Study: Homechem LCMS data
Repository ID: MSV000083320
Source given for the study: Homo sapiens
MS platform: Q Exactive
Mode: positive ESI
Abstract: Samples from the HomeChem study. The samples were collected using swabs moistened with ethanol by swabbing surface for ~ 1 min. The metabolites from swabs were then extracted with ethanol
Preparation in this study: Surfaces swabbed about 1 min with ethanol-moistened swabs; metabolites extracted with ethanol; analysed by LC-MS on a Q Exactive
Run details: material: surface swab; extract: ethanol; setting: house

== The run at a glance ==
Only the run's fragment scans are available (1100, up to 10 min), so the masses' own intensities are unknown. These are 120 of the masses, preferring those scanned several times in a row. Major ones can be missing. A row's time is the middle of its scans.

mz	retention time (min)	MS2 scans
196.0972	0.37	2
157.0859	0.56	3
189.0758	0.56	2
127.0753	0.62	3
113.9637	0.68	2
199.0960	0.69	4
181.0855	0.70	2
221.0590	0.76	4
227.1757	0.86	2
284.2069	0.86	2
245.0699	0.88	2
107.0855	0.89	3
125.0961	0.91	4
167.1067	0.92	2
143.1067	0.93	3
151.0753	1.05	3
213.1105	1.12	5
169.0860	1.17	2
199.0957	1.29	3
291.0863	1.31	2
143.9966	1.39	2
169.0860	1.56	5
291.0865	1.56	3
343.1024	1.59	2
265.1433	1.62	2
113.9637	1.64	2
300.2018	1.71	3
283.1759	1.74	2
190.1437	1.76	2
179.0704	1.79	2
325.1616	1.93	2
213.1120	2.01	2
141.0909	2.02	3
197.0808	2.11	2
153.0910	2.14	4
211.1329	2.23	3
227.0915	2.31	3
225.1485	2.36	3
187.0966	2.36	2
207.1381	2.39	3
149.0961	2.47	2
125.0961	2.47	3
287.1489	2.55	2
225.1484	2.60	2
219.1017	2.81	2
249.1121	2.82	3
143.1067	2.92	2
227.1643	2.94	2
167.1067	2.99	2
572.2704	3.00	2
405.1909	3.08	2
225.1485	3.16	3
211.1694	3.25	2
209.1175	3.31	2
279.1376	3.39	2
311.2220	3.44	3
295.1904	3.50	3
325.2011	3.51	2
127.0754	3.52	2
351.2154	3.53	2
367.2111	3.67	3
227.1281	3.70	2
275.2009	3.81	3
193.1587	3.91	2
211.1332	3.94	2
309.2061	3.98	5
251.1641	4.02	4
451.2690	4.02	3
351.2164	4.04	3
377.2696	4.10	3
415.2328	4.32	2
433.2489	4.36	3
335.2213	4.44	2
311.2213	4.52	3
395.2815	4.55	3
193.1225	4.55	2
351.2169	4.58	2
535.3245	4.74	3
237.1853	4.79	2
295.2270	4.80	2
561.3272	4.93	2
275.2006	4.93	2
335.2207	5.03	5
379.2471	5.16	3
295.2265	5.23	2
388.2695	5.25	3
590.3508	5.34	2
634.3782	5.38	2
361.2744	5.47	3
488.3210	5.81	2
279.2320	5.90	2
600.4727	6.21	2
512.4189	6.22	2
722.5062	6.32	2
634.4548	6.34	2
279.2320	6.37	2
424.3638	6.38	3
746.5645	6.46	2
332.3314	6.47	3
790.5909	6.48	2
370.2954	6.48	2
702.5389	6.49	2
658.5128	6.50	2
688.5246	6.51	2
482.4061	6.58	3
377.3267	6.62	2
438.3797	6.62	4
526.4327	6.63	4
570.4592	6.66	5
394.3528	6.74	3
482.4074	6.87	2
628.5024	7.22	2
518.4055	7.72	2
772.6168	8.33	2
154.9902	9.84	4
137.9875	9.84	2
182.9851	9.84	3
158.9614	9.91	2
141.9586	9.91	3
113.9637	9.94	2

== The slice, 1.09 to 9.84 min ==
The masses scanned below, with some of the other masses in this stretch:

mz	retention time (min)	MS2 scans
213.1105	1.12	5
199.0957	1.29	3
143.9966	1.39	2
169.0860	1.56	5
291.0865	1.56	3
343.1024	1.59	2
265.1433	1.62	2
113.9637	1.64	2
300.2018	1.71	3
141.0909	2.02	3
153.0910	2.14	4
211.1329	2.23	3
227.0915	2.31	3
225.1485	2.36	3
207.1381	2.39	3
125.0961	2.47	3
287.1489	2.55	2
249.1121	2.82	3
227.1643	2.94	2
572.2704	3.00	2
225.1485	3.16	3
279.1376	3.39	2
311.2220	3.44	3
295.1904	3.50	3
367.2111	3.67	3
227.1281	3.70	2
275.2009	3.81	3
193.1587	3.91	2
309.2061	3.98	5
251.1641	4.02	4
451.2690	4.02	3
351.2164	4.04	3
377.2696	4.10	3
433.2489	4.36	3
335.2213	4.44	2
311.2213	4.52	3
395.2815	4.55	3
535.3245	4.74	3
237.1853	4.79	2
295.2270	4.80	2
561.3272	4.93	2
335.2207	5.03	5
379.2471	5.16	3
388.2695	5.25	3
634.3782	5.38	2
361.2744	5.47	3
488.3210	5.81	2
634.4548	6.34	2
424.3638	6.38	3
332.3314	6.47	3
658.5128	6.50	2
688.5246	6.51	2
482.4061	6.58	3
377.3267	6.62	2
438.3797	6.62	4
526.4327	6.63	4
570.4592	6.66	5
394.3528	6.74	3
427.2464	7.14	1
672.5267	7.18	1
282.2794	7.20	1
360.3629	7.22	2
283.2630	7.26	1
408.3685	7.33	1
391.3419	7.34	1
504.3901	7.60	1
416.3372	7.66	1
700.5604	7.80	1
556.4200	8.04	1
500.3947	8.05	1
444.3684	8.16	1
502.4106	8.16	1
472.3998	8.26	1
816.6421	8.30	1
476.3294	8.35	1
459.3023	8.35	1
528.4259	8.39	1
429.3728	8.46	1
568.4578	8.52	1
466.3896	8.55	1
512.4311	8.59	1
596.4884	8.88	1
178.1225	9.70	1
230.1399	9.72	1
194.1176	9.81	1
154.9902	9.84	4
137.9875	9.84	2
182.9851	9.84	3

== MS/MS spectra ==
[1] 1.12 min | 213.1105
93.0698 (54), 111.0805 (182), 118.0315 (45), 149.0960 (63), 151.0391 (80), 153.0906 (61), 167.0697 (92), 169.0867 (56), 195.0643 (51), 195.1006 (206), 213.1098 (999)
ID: Best ion formula, uncertain: C9H18NaO4+. A better scan would help confirm this.

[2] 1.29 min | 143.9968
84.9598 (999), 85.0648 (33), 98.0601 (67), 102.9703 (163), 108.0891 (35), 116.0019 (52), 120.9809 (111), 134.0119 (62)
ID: Reads as inorganic or metal-containing ion.

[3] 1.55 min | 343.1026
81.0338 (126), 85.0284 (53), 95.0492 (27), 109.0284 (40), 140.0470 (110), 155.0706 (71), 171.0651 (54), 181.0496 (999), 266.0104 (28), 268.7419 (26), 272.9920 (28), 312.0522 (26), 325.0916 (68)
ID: Tentatively COc1cc(C(=O)OCC2OC(O)C(O)C(O)C2O)cc(OC)c1O or a related isomer (C15H20O10, [M+H-H2O]+). Likely class: Tannins.
Annotated peaks:
  81.0338 = C5H5O+
  85.0284 = C4H5O2+
  109.0284 = C6H5O2+
  140.0470 = C7H8O3+•
  155.0706 = C8H11O3+
  171.0651 = C8H11O4+
  181.0496 = C9H9O4+
  325.0916 = C15H17O8+

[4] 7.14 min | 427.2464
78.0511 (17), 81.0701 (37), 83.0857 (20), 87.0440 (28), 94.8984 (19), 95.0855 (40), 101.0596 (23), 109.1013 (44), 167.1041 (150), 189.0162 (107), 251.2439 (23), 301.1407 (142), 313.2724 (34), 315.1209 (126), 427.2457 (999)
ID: Likely formula C24H36O5 ([M+Na]+, ion C24H36NaO5+). Likely class: Benzene and substituted derivatives.
Chance of each structure for C24H36O5 [M+Na]+:
  CCCCC(CC)COC(=O)c1ccccc1C(=O)OCC(CC)CCC(C)=O (in silico): 0.08
  2-O-octanoyl 1-O-octyl benzene-1,2-dicarboxylate, CCCCCCCCOC(=O)c1ccccc1C(=O)OC(=O)CCCCCCC: 0.05
  other: 0.87
Annotated peaks:
  81.0701 = C6H9+
  83.0857 = C6H11+
  87.0440 = C4H7O2+
  95.0855 = C7H11+
  101.0596 = C5H9O2+
  109.1013 = C8H13+
  167.1041 = C8H16NaO2+
  189.0162 = C8H6NaO4+
  301.1407 = C16H22NaO4+
  315.1209 = C16H20NaO5+
  427.2457 = C24H36NaO5+ precursor

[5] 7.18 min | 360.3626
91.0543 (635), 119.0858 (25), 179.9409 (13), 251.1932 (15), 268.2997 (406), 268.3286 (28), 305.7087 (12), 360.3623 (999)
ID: Composition C25H46N+; not identified further. Likely class: Benzene and substituted derivatives.
Annotated peaks:
  91.0543 = C7H7+
  268.2997 = C18H38N+
  360.3623 = C25H46N+ precursor

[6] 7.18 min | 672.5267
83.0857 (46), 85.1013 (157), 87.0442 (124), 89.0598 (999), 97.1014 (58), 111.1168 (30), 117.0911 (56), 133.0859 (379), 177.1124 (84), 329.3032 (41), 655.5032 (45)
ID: Likely formula C34H70O11 ([M+NH4]+, ion C34H74NO11+). Likely class: Organooxygen compounds.
Annotated peaks:
  83.0857 = C6H11+
  85.1013 = C6H13+
  87.0442 = C4H7O2+
  89.0598 = C4H9O2+
  97.1014 = C7H13+
  117.0911 = C6H13O2+
  133.0859 = C6H13O3+
  177.1124 = C8H17O4+

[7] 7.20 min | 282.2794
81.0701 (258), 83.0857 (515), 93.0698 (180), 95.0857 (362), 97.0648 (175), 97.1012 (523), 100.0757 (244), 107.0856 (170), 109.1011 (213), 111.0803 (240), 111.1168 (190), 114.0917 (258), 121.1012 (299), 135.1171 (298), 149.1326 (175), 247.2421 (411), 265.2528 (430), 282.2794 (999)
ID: [M+H]+ of FA 18:1 amide, C18H35NO; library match, given at the level the spectrum supports. Double-bond position and branching are not determined. Compound class: fatty acid amide.
Annotated peaks:
  81.0701 = C6H9+
  83.0857 = C6H11+
  93.0698 = C7H9+
  95.0857 = C7H11+
  97.0648 = C6H9O+
  97.1012 = C7H13+
  100.0757 = C5H10NO+
  107.0856 = C8H11+
  109.1011 = C8H13+
  111.0803 = C7H11O+
  111.1168 = C8H15+
  114.0917 = C6H12NO+
  121.1012 = C9H13+
  135.1171 = C10H15+
  149.1326 = C11H17+
  247.2421 = C18H31+
  265.2528 = C18H33O+
  282.2794 = C18H36NO+ precursor

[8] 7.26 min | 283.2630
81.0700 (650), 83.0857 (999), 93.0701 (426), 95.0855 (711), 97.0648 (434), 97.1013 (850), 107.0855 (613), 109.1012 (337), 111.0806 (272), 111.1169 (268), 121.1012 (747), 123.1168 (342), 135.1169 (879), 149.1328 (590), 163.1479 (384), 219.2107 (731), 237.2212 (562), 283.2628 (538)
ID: Composition C18H35O2+; not identified further.
Annotated peaks:
  81.0700 = C6H9+
  83.0857 = C6H11+
  93.0701 = C7H9+
  95.0855 = C7H11+
  97.0648 = C6H9O+
  97.1013 = C7H13+
  107.0855 = C8H11+
  109.1012 = C8H13+
  111.0806 = C7H11O+
  111.1169 = C8H15+
  121.1012 = C9H13+
  123.1168 = C9H15+
  135.1169 = C10H15+
  149.1328 = C11H17+
  219.2107 = C16H27+
  237.2212 = C16H29O+
  283.2628 = C18H35O2+ precursor

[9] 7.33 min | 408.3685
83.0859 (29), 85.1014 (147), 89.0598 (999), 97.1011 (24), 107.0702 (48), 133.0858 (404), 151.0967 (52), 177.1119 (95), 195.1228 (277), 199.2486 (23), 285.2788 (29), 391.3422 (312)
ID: Tentatively 2-[2-[2-(2-tetradecoxyethoxy)ethoxy]ethoxy]ethanol, CCCCCCCCCCCCCCOCCOCCOCCOCCO or a related isomer (C22H46O5, [M+NH4]+). Likely class: Organooxygen compounds.
Annotated peaks:
  85.1014 = C6H13+
  107.0702 = C4H11O3+
  151.0967 = C6H15O4+
  195.1228 = C8H19O5+
  391.3422 = C22H47O5+

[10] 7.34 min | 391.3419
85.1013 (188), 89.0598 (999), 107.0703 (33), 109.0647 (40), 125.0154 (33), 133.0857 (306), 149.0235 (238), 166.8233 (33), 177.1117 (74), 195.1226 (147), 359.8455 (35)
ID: Elutes with scan 9, and together they fit one molecule, C22H46O5, as [M+NH4]+ there and [M+H]+ here. So this ion is probably C22H47O5+.
Annotated peaks:
  85.1013 = C6H13+
  109.0647 = C7H9O+
  195.1226 = C8H19O5+

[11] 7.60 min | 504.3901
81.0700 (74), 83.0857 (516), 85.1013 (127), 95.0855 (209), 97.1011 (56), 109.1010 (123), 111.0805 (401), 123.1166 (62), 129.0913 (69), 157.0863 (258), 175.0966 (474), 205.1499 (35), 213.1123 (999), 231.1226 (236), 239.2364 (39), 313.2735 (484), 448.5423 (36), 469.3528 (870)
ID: Likely formula C27H50O7 ([M+NH4]+, ion C27H54NO7+). Likely class: Glycerolipids.
Annotated peaks:
  81.0700 = C6H9+
  83.0857 = C6H11+
  85.1013 = C6H13+
  95.0855 = C7H11+
  97.1011 = C7H13+
  109.1010 = C8H13+
  111.0805 = C7H11O+
  123.1166 = C9H15+
  129.0913 = C7H13O2+
  157.0863 = C8H13O3+
  175.0966 = C8H15O4+
  213.1123 = C11H17O4+
  231.1226 = C11H19O5+
  313.2735 = C19H37O3+
  469.3528 = C27H49O6+

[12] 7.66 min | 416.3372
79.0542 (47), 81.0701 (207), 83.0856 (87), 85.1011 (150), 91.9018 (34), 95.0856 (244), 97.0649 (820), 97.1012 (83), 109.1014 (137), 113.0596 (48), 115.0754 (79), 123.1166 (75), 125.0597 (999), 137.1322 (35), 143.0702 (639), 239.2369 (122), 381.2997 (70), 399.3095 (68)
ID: Composition C23H46NO5+; not identified further. Likely class: Fatty Acyls.
Annotated peaks:
  79.0542 = C6H7+
  81.0701 = C6H9+
  83.0856 = C6H11+
  85.1011 = C6H13+
  95.0856 = C7H11+
  97.0649 = C6H9O+
  97.1012 = C7H13+
  109.1014 = C8H13+
  113.0596 = C6H9O2+
  115.0754 = C6H11O2+
  123.1166 = C9H15+
  125.0597 = C7H9O2+
  143.0702 = C7H11O3+
  239.2369 = C16H31O+
  381.2997 = C23H41O4+
  399.3095 = C23H43O5+

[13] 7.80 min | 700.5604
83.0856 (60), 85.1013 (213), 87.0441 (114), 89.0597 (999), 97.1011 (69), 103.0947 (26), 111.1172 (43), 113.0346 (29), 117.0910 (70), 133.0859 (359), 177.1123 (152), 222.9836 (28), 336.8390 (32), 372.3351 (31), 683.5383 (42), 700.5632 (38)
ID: Likely formula C36H74O11 ([M+NH4]+, ion C36H78NO11+). Likely class: Organooxygen compounds.
Chance of each structure for C36H74O11 [M+NH4]+:
  CCCCCCCCCCCCCCCCOCCOCCOCCOCCOCCOCCOCCOCCOCCOCCO: 0.50
  other: 0.50
Annotated peaks:
  83.0856 = C6H11+
  85.1013 = C6H13+
  87.0441 = C4H7O2+
  89.0597 = C4H9O2+
  97.1011 = C7H13+
  111.1172 = C8H15+
  117.0910 = C6H13O2+
  133.0859 = C6H13O3+
  177.1123 = C8H17O4+
  700.5632 = C36H78NO11+ precursor

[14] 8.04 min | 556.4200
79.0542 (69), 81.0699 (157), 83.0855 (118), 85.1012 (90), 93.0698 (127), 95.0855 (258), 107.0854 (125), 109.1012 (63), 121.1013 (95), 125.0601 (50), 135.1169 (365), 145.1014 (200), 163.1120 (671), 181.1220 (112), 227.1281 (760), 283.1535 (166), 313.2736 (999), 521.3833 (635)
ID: Likely formula C31H54O7 ([M+NH4]+, ion C31H58NO7+). Likely class: Glycerolipids.
Annotated peaks:
  79.0542 = C6H7+
  81.0699 = C6H9+
  83.0855 = C6H11+
  85.1012 = C6H13+
  93.0698 = C7H9+
  95.0855 = C7H11+
  107.0854 = C8H11+
  109.1012 = C8H13+
  121.1013 = C9H13+
  125.0601 = C7H9O2+
  135.1169 = C10H15+
  145.1014 = C11H13+
  163.1120 = C11H15O+
  181.1220 = C11H17O2+
  227.1281 = C12H19O4+
  283.1535 = C15H23O5+
  313.2736 = C19H37O3+
  521.3833 = C31H53O6+

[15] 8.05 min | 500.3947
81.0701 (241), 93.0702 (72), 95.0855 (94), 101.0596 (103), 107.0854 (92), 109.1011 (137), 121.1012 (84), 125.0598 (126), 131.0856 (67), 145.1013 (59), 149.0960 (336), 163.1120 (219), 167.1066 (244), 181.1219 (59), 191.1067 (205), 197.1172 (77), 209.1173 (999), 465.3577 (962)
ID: Composition C28H54NO6+; not identified further.
Annotated peaks:
  81.0701 = C6H9+
  93.0702 = C7H9+
  95.0855 = C7H11+
  101.0596 = C5H9O2+
  107.0854 = C8H11+
  109.1011 = C8H13+
  121.1012 = C9H13+
  125.0598 = C7H9O2+
  131.0856 = C10H11+
  145.1013 = C11H13+
  149.0960 = C10H13O+
  163.1120 = C11H15O+
  167.1066 = C10H15O2+
  181.1219 = C11H17O2+
  191.1067 = C12H15O2+
  197.1172 = C11H17O3+
  209.1173 = C12H17O3+
  465.3577 = C28H49O5+

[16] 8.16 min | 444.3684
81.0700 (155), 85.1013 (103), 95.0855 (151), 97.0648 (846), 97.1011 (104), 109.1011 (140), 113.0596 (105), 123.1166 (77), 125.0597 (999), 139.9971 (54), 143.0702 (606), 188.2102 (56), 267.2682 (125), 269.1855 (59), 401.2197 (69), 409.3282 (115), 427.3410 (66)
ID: Likely formula C25H46O5 ([M+NH4]+, ion C25H50NO5+). Likely class: Fatty Acyls.
Annotated peaks:
  81.0700 = C6H9+
  85.1013 = C6H13+
  95.0855 = C7H11+
  97.0648 = C6H9O+
  97.1011 = C7H13+
  109.1011 = C8H13+
  113.0596 = C6H9O2+
  123.1166 = C9H15+
  125.0597 = C7H9O2+
  143.0702 = C7H11O3+
  267.2682 = C18H35O+
  427.3410 = C25H47O5+

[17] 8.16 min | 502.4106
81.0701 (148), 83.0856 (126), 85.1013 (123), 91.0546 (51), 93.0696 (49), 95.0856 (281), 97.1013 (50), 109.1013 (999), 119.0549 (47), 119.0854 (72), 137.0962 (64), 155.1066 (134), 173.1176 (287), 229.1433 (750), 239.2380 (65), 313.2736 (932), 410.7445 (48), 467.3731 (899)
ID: Composition C28H56NO6+; not identified further. Likely class: Glycerolipids.
Annotated peaks:
  81.0701 = C6H9+
  83.0856 = C6H11+
  85.1013 = C6H13+
  91.0546 = C7H7+
  93.0696 = C7H9+
  95.0856 = C7H11+
  97.1013 = C7H13+
  109.1013 = C8H13+
  119.0854 = C9H11+
  137.0962 = C9H13O+
  155.1066 = C9H15O2+
  173.1176 = C9H17O3+
  229.1433 = C12H21O4+
  313.2736 = C19H37O3+
  467.3731 = C28H51O5+

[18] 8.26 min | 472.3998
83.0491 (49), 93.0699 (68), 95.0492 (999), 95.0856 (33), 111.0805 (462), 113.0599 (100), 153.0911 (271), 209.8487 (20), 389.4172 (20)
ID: Formula only (level 4): ion C27H54NO5+; adduct uncertain.
Annotated peaks:
  83.0491 = C5H7O+
  93.0699 = C7H9+
  95.0492 = C6H7O+
  111.0805 = C7H11O+
  113.0599 = C6H9O2+
  153.0911 = C9H13O2+

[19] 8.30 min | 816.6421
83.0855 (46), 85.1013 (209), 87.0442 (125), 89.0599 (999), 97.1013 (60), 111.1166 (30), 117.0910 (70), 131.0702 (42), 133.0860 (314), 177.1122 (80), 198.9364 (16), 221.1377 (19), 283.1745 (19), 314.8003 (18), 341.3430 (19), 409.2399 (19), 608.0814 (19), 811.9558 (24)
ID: Likely formula C42H86O13 ([M+NH4]+, ion C42H90NO13+). Likely class: Organooxygen compounds.
Annotated peaks:
  83.0855 = C6H11+
  85.1013 = C6H13+
  87.0442 = C4H7O2+
  89.0599 = C4H9O2+
  97.1013 = C7H13+
  117.0910 = C6H13O2+
  131.0702 = C6H11O3+
  133.0860 = C6H13O3+
  177.1122 = C8H17O4+

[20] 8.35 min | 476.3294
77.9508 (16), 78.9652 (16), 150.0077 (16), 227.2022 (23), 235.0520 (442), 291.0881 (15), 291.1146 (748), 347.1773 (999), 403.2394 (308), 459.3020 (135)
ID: Tentatively bis(2,4-ditert-butylphenyl) hydrogen phosphite, CC(C)(C)c1ccc(OP(O)Oc2ccc(C(C)(C)C)cc2C(C)(C)C)c(C(C)(C)C)c1 (C28H43O3P, [M+NH4]+). Likely class: Benzene and substituted derivatives.
Chance of each structure for C28H43O3P [M+NH4]+:
  bis(2,4-ditert-butylphenyl) hydrogen phosphite, CC(C)(C)c1ccc(OP(O)Oc2ccc(C(C)(C)C)cc2C(C)(C)C)c(C(C)(C)C)c1: 0.57
  other: 0.43
Annotated peaks:
  235.0520 = C12H12O3P+
  291.1146 = C16H20O3P+
  347.1773 = C20H28O3P+
  403.2394 = C24H36O3P+
  459.3020 = C28H44O3P+

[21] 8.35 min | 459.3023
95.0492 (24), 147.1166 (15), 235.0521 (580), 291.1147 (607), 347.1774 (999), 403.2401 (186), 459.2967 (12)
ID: Elutes with scan 20, and the two masses fit one molecule, C28H43O3P, as [M+NH4]+ there and [M+H]+ here. The ion is then C28H44O3P+.
Chance of each structure for C28H43O3P [M+H]+:
  bis(2,4-ditert-butylphenyl) hydrogen phosphite, CC(C)(C)c1ccc(OP(O)Oc2ccc(C(C)(C)C)cc2C(C)(C)C)c(C(C)(C)C)c1: 0.49
  bis(3,5-ditert-butylphenyl) hydrogen phosphite, CC(C)(C)c1cc(OP(O)Oc2cc(C(C)(C)C)cc(C(C)(C)C)c2)cc(C(C)(C)C)c1: 0.03
  bis(3,4-ditert-butylphenyl) hydrogen phosphite, CC(C)(C)c1ccc(OP(O)Oc2ccc(C(C)(C)C)c(C(C)(C)C)c2)cc1C(C)(C)C: 0.03
  other: 0.45
Annotated peaks:
  235.0521 = C12H12O3P+
  291.1147 = C16H20O3P+
  347.1774 = C20H28O3P+
  403.2401 = C24H36O3P+

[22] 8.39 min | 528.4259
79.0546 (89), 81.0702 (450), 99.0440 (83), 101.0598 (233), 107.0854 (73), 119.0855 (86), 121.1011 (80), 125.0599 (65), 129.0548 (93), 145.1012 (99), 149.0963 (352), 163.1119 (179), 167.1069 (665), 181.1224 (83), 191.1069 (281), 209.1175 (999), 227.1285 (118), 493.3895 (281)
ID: Likely formula C30H54O6 ([M+NH4]+, ion C30H58NO6+).
Annotated peaks:
  79.0546 = C6H7+
  81.0702 = C6H9+
  99.0440 = C5H7O2+
  101.0598 = C5H9O2+
  107.0854 = C8H11+
  119.0855 = C9H11+
  121.1011 = C9H13+
  125.0599 = C7H9O2+
  129.0548 = C6H9O3+
  145.1012 = C11H13+
  149.0963 = C10H13O+
  163.1119 = C11H15O+
  167.1069 = C10H15O2+
  181.1224 = C11H17O2+
  191.1069 = C12H15O2+
  209.1175 = C12H17O3+
  227.1285 = C12H19O4+
  493.3895 = C30H53O5+

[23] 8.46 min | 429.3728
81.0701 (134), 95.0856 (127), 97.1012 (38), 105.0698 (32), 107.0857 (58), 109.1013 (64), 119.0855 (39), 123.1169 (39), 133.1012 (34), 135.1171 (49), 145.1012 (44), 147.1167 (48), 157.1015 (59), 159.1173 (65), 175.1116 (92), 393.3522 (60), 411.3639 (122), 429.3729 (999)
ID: Likely formula C29H48O2 ([M+H]+, ion C29H49O2+). Likely class: Steroids and steroid derivatives.
Chance of each structure for C29H48O2 [M+H]+:
  CCC(CCC(C)C1CCC2C3C(=O)C=C4CC(O)CCC4(C)C3CCC12C)C(C)C: 0.46
  Stigmastane-3,6-dione, CCC(CCC(C)C1CCC2C3CC(=O)C4CC(=O)CCC4(C)C3CCC12C)C(C)C: 0.08
  CCC(CCC(C)C1CCC2C3C(C=O)=C4CC(O)CCC4(C)C3CCC12C)C(C)C: 0.04
  CCC(CCC(C)C1CCC2C3C(=O)C(=O)C4CCCCC4(C)C3CCC12C)C(C)C: 0.03
  other: 0.39
Annotated peaks:
  81.0701 = C6H9+
  95.0856 = C7H11+
  97.1012 = C7H13+
  105.0698 = C8H9+
  107.0857 = C8H11+
  109.1013 = C8H13+
  119.0855 = C9H11+
  123.1169 = C9H15+
  133.1012 = C10H13+
  135.1171 = C10H15+
  145.1012 = C11H13+
  147.1167 = C11H15+
  157.1015 = C12H13+
  159.1173 = C12H15+
  175.1116 = C12H15O+
  393.3522 = C29H45+
  411.3639 = C29H47O+
  429.3729 = C29H49O2+ precursor

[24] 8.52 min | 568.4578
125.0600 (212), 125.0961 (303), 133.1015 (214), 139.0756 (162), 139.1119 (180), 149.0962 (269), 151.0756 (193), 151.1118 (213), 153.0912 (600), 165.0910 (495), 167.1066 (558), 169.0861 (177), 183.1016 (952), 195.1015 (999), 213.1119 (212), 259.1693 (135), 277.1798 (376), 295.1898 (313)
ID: Likely formula C33H58O6 ([M+NH4]+, ion C33H62NO6+).
Annotated peaks:
  125.0600 = C7H9O2+
  125.0961 = C8H13O+
  133.1015 = C10H13+
  139.0756 = C8H11O2+
  139.1119 = C9H15O+
  149.0962 = C10H13O+
  151.0756 = C9H11O2+
  151.1118 = C10H15O+
  153.0912 = C9H13O2+
  165.0910 = C10H13O2+
  167.1066 = C10H15O2+
  169.0861 = C9H13O3+
  183.1016 = C10H15O3+
  195.1015 = C11H15O3+
  213.1119 = C11H17O4+
  259.1693 = C17H23O2+
  277.1798 = C17H25O3+
  295.1898 = C17H27O4+

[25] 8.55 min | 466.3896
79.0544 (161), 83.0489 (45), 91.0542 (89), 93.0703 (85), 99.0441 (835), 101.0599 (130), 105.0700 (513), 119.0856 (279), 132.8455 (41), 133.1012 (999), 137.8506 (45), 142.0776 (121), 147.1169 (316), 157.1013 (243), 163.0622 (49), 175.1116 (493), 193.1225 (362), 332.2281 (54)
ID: Composition C28H52NO4+; not identified further.
Annotated peaks:
  79.0544 = C6H7+
  83.0489 = C5H7O+
  91.0542 = C7H7+
  93.0703 = C7H9+
  99.0441 = C5H7O2+
  101.0599 = C5H9O2+
  105.0700 = C8H9+
  119.0856 = C9H11+
  133.1012 = C10H13+
  142.0776 = C11H10+•
  147.1169 = C11H15+
  157.1013 = C12H13+
  175.1116 = C12H15O+
  193.1225 = C12H17O2+

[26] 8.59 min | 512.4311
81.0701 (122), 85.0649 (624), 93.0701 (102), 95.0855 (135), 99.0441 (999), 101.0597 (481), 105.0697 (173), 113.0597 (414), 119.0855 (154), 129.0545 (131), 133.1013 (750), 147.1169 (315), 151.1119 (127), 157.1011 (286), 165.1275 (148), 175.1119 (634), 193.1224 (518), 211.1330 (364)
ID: Best ion formula, uncertain: C30H58NO5+.
Annotated peaks:
  81.0701 = C6H9+
  85.0649 = C5H9O+
  93.0701 = C7H9+
  95.0855 = C7H11+
  99.0441 = C5H7O2+
  101.0597 = C5H9O2+
  105.0697 = C8H9+
  113.0597 = C6H9O2+
  119.0855 = C9H11+
  129.0545 = C6H9O3+
  133.1013 = C10H13+
  147.1169 = C11H15+
  151.1119 = C10H15O+
  157.1011 = C12H13+
  165.1275 = C11H17O+
  175.1119 = C12H15O+
  193.1224 = C12H17O2+
  211.1330 = C12H19O3+

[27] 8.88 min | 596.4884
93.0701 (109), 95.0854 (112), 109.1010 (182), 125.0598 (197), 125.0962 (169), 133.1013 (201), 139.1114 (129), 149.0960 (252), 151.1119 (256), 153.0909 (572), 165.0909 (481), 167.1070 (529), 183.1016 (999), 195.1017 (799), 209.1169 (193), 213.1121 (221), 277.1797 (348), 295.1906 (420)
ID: Likely formula C35H62O6 ([M+NH4]+, ion C35H66NO6+).
Annotated peaks:
  93.0701 = C7H9+
  95.0854 = C7H11+
  109.1010 = C8H13+
  125.0598 = C7H9O2+
  125.0962 = C8H13O+
  133.1013 = C10H13+
  139.1114 = C9H15O+
  149.0960 = C10H13O+
  151.1119 = C10H15O+
  153.0909 = C9H13O2+
  165.0909 = C10H13O2+
  167.1070 = C10H15O2+
  183.1016 = C10H15O3+
  195.1017 = C11H15O3+
  209.1169 = C12H17O3+
  213.1121 = C11H17O4+
  277.1797 = C17H25O3+
  295.1906 = C17H27O4+

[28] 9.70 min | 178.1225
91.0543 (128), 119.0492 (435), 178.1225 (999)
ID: Composition C11H16NO+; not identified further.
Annotated peaks:
  91.0543 = C7H7+
  119.0492 = C8H7O+
  178.1225 = C11H16NO+ precursor

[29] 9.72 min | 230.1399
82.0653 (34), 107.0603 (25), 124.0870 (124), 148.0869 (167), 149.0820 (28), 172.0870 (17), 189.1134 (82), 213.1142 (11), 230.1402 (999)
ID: Composition C12H16N5+; not identified further. Likely class: Diazines.
Annotated peaks:
  82.0653 = C5H8N+
  107.0603 = C6H7N2+
  124.0870 = C6H10N3+
  148.0869 = C8H10N3+
  149.0820 = C7H9N4+
  172.0870 = C10H10N3+
  189.1134 = C10H13N4+
  213.1142 = C12H13N4+
  230.1402 = C12H16N5+ precursor

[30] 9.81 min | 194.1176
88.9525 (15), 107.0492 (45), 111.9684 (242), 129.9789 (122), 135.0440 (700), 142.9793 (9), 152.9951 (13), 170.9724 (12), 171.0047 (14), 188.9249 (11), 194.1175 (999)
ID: Composition C11H16NO2+; not identified further.
Chance of each structure for C11H16NO2 [M]+:
  (4-carboxyphenyl)methyl-trimethylazanium, C[N+](C)(C)Cc1ccc(C(=O)O)cc1: 0.32
  other: 0.68
Annotated peaks:
  107.0492 = C7H7O+
  135.0440 = C8H7O2+
  194.1175 = C11H16NO2+ precursor

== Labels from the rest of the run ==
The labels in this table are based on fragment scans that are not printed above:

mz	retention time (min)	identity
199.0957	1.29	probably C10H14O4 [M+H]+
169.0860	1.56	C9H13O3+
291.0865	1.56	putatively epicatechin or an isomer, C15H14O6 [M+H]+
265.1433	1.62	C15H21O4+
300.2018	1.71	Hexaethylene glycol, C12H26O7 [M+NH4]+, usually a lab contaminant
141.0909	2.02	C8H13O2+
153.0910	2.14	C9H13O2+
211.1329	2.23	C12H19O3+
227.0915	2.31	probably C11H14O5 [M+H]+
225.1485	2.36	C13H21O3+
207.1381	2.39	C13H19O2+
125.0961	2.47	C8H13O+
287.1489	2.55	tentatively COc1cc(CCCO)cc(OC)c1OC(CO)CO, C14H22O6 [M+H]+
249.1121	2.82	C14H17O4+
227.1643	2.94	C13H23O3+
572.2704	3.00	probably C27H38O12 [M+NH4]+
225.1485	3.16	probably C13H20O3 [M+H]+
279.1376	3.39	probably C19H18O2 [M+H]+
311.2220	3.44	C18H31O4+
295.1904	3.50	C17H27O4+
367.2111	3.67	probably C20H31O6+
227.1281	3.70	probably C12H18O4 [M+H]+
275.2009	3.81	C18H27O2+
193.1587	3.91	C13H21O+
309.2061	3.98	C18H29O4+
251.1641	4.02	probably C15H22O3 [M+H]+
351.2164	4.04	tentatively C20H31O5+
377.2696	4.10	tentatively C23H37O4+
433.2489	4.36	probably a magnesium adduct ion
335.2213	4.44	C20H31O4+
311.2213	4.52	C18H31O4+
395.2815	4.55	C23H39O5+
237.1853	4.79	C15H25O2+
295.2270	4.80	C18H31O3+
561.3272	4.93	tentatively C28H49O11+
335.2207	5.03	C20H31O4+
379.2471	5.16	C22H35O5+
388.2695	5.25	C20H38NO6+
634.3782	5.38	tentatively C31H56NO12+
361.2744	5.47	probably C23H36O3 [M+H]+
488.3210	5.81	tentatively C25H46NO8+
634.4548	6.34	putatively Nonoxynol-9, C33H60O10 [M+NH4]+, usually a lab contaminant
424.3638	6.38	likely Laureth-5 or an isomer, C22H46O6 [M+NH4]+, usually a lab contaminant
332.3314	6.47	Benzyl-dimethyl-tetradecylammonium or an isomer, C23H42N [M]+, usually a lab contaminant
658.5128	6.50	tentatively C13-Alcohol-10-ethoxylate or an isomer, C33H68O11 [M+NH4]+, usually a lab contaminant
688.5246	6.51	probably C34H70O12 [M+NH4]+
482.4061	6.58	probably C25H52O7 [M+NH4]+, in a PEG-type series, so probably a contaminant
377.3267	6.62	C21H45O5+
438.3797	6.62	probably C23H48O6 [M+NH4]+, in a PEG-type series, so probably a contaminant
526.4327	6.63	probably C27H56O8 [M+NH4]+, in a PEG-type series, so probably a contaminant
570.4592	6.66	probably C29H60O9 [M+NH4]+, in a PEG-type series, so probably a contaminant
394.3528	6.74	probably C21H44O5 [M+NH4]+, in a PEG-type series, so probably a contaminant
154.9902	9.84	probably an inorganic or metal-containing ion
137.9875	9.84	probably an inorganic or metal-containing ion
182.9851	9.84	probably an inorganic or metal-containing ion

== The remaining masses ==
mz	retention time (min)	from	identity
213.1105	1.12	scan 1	tentatively C9H18NaO4+
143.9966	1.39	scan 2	probably an inorganic or metal-containing ion
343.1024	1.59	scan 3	tentatively COc1cc(C(=O)OCC2OC(O)C(O)C(O)C2O)cc(OC)c1O or an isomer, C15H20O10 [M+H-H2O]+
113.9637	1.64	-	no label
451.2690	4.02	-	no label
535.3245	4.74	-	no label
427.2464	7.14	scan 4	probably C24H36O5 [M+Na]+
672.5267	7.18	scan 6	probably C34H70O11 [M+NH4]+
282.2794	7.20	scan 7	putatively FA 18:1 amide, C18H35NO [M+H]+, usually a lab contaminant
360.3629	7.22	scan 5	C25H46N+
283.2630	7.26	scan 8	C18H35O2+
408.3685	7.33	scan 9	tentatively 2-[2-[2-(2-tetradecoxyethoxy)ethoxy]ethoxy]ethanol or an isomer, C22H46O5 [M+NH4]+, usually a lab contaminant
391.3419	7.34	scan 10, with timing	probably [M+H]+ of the molecule that gives 408.3685 (C22H46O5), usually a lab contaminant
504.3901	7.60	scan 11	probably C27H50O7 [M+NH4]+
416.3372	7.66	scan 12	C23H46NO5+
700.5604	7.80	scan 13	probably C36H74O11 [M+NH4]+, in a PEG-type series, so probably a contaminant
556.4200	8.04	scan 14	probably C31H54O7 [M+NH4]+
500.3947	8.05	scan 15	C28H54NO6+
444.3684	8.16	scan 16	probably C25H46O5 [M+NH4]+
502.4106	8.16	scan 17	C28H56NO6+
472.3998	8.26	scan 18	C27H54NO5+
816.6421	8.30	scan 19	probably C42H86O13 [M+NH4]+, in a PEG-type series, so probably a contaminant
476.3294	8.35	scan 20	tentatively bis(2,4-ditert-butylphenyl) hydrogen phosphite, C28H43O3P [M+NH4]+, usually a lab contaminant
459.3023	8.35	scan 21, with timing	probably [M+H]+ of the molecule that gives 476.3294 (C28H43O3P), usually a lab contaminant
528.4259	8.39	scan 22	probably C30H54O6 [M+NH4]+
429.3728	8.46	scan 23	probably C29H48O2 [M+H]+
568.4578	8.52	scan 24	probably C33H58O6 [M+NH4]+
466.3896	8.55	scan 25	C28H52NO4+
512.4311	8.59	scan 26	tentatively C30H58NO5+
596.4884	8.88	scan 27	probably C35H62O6 [M+NH4]+
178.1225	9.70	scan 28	C11H16NO+
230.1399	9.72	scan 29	C12H16N5+
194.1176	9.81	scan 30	C11H16NO2+

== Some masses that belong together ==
- At 7.33 min, 2 masses probably come from one molecule, tentatively 2-[2-[2-(2-tetradecoxyethoxy)ethoxy]ethoxy]ethanol or an isomer (C22H46O5), usually a lab contaminant: 408.3685 [M+NH4]+ and 391.3419 [M+H]+.
- At 8.35 min, 2 masses probably come from one molecule, tentatively bis(2,4-ditert-butylphenyl) hydrogen phosphite (C28H43O3P), usually a lab contaminant: 476.3294 [M+NH4]+ and 459.3023 [M+H]+.